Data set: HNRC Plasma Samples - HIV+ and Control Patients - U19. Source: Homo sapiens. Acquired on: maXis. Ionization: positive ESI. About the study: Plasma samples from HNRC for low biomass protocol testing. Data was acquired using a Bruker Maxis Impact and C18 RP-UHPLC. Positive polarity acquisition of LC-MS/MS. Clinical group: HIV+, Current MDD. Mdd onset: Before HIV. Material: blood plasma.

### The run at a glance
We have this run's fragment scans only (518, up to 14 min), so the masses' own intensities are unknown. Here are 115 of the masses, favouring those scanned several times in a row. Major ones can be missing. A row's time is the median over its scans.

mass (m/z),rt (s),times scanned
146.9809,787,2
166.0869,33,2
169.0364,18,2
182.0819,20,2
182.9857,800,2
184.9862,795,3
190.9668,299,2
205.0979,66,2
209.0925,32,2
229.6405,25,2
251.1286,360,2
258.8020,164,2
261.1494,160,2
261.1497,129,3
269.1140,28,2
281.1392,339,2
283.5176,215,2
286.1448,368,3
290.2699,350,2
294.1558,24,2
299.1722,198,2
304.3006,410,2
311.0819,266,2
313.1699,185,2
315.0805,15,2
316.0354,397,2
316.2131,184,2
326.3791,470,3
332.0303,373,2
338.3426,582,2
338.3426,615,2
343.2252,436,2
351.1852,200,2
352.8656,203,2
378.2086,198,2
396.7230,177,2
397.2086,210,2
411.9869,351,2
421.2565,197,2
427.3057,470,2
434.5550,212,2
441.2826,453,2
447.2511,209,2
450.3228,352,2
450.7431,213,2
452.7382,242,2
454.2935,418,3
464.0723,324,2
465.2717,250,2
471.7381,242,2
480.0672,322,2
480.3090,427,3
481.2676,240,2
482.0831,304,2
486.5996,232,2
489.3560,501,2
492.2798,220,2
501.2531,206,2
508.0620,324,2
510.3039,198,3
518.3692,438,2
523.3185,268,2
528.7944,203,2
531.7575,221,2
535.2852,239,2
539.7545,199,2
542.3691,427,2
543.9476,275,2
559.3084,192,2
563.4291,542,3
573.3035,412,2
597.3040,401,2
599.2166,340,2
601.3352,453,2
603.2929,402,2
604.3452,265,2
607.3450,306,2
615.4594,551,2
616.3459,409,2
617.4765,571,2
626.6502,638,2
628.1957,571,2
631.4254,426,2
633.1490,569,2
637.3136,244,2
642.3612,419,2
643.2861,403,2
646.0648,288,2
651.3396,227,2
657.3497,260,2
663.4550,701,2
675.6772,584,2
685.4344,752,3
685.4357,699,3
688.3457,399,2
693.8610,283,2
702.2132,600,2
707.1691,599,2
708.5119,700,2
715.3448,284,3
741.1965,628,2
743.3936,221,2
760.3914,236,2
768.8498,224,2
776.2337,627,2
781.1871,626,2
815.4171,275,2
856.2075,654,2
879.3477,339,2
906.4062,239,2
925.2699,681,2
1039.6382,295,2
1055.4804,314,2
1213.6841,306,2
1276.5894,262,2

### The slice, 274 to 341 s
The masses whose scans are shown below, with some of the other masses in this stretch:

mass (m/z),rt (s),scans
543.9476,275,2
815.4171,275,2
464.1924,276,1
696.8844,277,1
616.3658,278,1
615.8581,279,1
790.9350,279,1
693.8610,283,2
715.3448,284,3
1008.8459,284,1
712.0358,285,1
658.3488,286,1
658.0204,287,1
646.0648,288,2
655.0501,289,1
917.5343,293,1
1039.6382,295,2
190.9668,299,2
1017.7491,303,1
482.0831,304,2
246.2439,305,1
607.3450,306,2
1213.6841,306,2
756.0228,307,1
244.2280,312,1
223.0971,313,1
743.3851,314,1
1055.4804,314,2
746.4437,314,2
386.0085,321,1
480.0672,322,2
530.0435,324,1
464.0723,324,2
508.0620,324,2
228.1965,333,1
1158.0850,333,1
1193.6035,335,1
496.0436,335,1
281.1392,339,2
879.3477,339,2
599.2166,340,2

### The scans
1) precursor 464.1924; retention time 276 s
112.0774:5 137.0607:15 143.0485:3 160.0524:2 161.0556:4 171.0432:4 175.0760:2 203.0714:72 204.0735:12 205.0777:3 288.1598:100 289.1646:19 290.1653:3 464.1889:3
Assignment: C23H30NO9+; most likely C23H29NO9 as [M+H]+. No structure assigned. Confidence 0.97.
Candidates for C23H29NO9 [M+H]+, with the chance of each: 0.21 COc1cc(C=CC=CC(=O)N2CCCCC2)ccc1OC1OC(C(=O)O)C(O)C(O)C1O (in silico); 0.03 COc1ccc(C=CC=CC(=O)N2CCCCC2)cc1OC1OC(C(=O)O)C(O)C(O)C1O (in silico); 0.76 something else

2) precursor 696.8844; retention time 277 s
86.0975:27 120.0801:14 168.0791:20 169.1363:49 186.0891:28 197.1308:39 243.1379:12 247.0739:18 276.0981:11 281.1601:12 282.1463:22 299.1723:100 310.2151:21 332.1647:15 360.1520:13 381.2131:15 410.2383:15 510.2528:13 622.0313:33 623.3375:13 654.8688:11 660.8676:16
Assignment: Losses from the precursor: 2 H2O to 660.8676. Low-mass fragments fit 86.0975 C5H12N+.

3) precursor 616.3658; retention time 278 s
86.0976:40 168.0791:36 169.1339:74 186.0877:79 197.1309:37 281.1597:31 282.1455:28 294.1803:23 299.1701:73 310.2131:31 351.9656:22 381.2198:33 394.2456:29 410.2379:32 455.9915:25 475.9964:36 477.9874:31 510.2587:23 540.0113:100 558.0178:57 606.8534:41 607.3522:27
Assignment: Low-mass fragments fit 86.0976 C5H12N+.

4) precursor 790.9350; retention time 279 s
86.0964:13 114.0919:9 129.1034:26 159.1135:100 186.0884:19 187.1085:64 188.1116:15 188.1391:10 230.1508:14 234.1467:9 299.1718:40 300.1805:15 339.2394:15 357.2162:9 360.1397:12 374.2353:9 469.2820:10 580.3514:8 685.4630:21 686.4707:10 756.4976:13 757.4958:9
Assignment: Low-mass fragments fit 129.1034 C6H13N2O+, 86.0964 C5H12N+.

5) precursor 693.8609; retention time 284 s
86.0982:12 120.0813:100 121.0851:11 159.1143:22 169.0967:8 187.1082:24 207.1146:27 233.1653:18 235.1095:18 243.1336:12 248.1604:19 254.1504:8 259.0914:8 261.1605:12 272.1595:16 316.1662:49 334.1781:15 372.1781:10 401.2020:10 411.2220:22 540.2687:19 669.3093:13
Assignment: Low-mass fragments fit 120.0813 C8H10N+.

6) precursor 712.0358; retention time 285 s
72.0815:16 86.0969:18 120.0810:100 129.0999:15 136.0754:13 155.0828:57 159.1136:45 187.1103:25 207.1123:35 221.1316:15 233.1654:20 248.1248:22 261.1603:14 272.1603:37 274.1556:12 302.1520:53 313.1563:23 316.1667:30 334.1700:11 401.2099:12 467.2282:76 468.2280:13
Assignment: Low-mass fragments fit 120.0810 C8H10N+, 86.0969 C5H12N+, 72.0815 C4H10N+.

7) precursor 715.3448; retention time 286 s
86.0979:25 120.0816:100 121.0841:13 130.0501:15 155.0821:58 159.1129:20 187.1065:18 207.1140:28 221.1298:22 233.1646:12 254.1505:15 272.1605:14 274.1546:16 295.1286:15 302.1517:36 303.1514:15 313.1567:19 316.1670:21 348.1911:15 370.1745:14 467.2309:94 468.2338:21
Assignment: C38H47N6O8+; most likely C38H46N6O8 as [M+H]+. No structure assigned. Confidence 0.78.

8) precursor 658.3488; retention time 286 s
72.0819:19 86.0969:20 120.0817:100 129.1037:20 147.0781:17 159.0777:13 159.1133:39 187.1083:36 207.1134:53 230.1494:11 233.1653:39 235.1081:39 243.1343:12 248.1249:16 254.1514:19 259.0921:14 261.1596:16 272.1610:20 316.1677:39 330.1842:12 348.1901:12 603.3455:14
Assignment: Low-mass fragments fit 129.1037 C6H13N2O+, 120.0817 C8H10N+, 86.0969 C5H12N+, 72.0819 C4H10N+.

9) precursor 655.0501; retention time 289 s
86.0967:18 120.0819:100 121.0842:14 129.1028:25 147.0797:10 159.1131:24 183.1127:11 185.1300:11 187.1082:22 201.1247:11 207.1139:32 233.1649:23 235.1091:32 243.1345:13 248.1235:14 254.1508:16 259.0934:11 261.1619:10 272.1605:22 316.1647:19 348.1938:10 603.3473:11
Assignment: Low-mass fragments fit 120.0819 C8H10N+, 86.0967 C5H12N+.

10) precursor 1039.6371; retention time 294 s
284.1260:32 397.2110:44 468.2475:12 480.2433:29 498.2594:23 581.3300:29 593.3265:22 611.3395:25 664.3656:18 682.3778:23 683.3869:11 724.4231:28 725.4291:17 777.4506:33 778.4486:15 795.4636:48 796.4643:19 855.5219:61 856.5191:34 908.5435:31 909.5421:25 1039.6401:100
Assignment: Best ion formula, uncertain: C49H87N10O14+. Confidence 0.55.

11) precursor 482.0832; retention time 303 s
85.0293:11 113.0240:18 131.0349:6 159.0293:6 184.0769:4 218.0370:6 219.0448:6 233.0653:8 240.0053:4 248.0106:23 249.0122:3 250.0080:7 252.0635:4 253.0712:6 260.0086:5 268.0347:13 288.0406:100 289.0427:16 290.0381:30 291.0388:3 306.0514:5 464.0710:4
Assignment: Best ion formula, uncertain: C19H20ClF3NO8+. Confidence 0.65.

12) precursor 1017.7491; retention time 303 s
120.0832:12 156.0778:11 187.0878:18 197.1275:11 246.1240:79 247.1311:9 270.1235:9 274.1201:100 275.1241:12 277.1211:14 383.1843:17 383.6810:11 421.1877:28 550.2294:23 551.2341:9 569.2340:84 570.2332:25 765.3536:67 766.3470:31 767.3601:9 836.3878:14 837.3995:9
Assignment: Not annotated.

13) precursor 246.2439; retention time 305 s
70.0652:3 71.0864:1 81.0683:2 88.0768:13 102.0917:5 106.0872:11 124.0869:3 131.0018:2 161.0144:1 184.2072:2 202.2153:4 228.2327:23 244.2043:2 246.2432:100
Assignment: Composition C14H32NO2+; not identified further. Confidence 1.00.

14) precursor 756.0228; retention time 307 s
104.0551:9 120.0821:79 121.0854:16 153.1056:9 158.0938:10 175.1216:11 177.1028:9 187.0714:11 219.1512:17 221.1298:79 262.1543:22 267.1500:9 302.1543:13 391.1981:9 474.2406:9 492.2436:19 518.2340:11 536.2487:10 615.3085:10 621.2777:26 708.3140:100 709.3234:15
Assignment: Low-mass fragments fit 120.0821 C8H10N+.

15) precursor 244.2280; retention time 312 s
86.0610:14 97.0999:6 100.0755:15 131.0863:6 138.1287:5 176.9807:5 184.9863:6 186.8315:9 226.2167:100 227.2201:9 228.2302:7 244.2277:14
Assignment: C14H30NO2+; most likely C14H29NO2 as [M+H]+. No structure assigned. Confidence 0.92.

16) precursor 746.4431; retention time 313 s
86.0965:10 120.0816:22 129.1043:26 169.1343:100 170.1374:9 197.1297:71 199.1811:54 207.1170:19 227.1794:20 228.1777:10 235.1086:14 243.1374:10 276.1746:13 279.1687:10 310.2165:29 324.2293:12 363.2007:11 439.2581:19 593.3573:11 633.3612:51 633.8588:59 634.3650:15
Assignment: Low-mass fragments fit 120.0816 C8H10N+, 86.0965 C5H12N+.

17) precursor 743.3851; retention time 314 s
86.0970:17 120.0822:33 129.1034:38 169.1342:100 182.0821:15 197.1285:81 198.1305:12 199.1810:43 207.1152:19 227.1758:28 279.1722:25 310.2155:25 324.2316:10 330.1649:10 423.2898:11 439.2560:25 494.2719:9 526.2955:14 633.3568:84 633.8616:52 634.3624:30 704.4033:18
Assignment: Low-mass fragments fit 129.1034 C6H13N2O+, 120.0822 C8H10N+, 86.0970 C5H12N+.

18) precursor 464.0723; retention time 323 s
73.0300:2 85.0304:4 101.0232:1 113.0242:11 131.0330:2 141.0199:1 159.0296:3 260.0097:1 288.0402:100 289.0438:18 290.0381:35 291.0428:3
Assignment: Losses from the precursor: C6H8O6 to 288.0402. Low-mass fragments fit 113.0242 C5H5O3+.

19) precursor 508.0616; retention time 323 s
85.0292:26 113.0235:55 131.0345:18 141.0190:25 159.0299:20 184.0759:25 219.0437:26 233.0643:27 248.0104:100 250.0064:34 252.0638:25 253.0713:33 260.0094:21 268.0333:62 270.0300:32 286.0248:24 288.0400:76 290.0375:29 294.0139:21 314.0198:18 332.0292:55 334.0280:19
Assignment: Losses from the precursor: C6H8O6 to 332.0292. C20H18ClF3NO9+; most likely C20H17ClF3NO9 as [M+H]+. No structure assigned. Confidence 0.89.
Candidates for C20H17ClF3NO9 [M+H]+, with the chance of each: 0.47 O=C1Nc2c(OC3OC(C(=O)O)C(O)C(O)C3O)cc(Cl)cc2C(C#CC2CC2)(C(F)(F)F)O1; 0.03 O=C1Nc2cc(OC3OC(C(=O)O)C(O)C(O)C3O)c(Cl)cc2C(C#CC2CC2)(C(F)(F)F)O1 (in silico); 0.50 something else

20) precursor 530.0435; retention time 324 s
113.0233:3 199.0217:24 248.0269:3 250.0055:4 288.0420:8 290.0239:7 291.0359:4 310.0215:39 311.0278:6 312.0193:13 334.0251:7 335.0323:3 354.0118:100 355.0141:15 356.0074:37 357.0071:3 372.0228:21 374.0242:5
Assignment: Comes out with scan 19, and together they fit one molecule, C20H17ClF3NO9, as [M+H]+ there and [M+Na]+ here. That would make the ion C20H17ClF3NNaO9+.
Candidates for C20H17ClF3NO9 [M+Na]+, with the chance of each: 0.27 O=C1Nc2c(OC3OC(C(=O)O)C(O)C(O)C3O)cc(Cl)cc2C(C#CC2CC2)(C(F)(F)F)O1; 0.03 O=C(OC1OC(C(=O)O)C(O)C(O)C1O)c1ccccc1Nc1ccc(O)c(Cl)c1C(F)(F)F (in silico); 0.70 something else

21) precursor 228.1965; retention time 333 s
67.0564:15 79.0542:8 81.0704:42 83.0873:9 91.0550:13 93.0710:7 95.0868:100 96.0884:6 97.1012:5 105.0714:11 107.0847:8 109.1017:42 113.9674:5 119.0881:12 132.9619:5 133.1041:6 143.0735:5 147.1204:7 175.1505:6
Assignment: Composition C13H26NO2+; not identified further. Confidence 1.00.

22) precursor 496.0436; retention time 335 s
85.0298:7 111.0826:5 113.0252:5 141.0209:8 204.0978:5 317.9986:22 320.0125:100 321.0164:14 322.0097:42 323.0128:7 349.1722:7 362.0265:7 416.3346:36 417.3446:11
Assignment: Losses from the precursor: C6H8O6 to 320.0125. Low-mass fragments fit 85.0298 C4H5O2+.

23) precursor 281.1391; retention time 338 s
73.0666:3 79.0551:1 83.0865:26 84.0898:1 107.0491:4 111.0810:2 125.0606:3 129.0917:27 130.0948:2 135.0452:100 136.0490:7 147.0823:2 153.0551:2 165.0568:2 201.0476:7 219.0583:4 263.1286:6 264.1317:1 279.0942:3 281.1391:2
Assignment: C15H21O5+; most likely C15H20O5 as [M+H]+. No structure assigned. Confidence 0.99.
Candidates for C15H20O5 [M+H]+, with the chance of each: 0.13 3-(4-carboxy-4-methylpentoxy)-4-methylbenzoic acid, Cc1ccc(C(=O)O)cc1OCCCC(C)(C)C(=O)O; 0.87 something else

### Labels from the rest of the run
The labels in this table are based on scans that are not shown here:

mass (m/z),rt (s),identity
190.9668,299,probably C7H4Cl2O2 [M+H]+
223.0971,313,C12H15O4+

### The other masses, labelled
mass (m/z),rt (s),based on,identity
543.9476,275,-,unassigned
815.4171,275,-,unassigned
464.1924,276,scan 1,probably C23H29NO9 [M+H]+
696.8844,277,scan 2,unassigned
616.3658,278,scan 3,unassigned
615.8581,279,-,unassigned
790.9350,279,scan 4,unassigned
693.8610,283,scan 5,unassigned
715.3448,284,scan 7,probably C38H46N6O8 [M+H]+
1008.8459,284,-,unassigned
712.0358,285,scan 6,unassigned
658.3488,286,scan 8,unassigned
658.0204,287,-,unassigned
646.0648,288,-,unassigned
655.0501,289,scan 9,unassigned
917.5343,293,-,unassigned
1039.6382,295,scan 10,tentatively C49H87N10O14+
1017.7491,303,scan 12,unassigned
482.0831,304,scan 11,tentatively C19H20ClF3NO8+
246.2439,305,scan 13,C14H32NO2+
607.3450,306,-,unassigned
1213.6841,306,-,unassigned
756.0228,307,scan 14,unassigned
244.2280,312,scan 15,probably C14H29NO2 [M+H]+
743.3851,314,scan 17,unassigned
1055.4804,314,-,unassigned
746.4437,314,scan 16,unassigned
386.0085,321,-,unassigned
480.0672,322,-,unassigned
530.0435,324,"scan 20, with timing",probably [M+Na]+ of the molecule that gives 508.0620 (C20H17ClF3NO9)
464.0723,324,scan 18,unassigned
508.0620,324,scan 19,probably C20H17ClF3NO9 [M+H]+
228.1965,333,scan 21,C13H26NO2+
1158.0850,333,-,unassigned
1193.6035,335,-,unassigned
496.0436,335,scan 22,unassigned
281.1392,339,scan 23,probably C15H20O5 [M+H]+
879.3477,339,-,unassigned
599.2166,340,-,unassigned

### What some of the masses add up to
- At 324 s, 2 masses probably come from one molecule, C20H17ClF3NO9: 508.0620 [M+H]+ and 530.0435 [M+Na]+.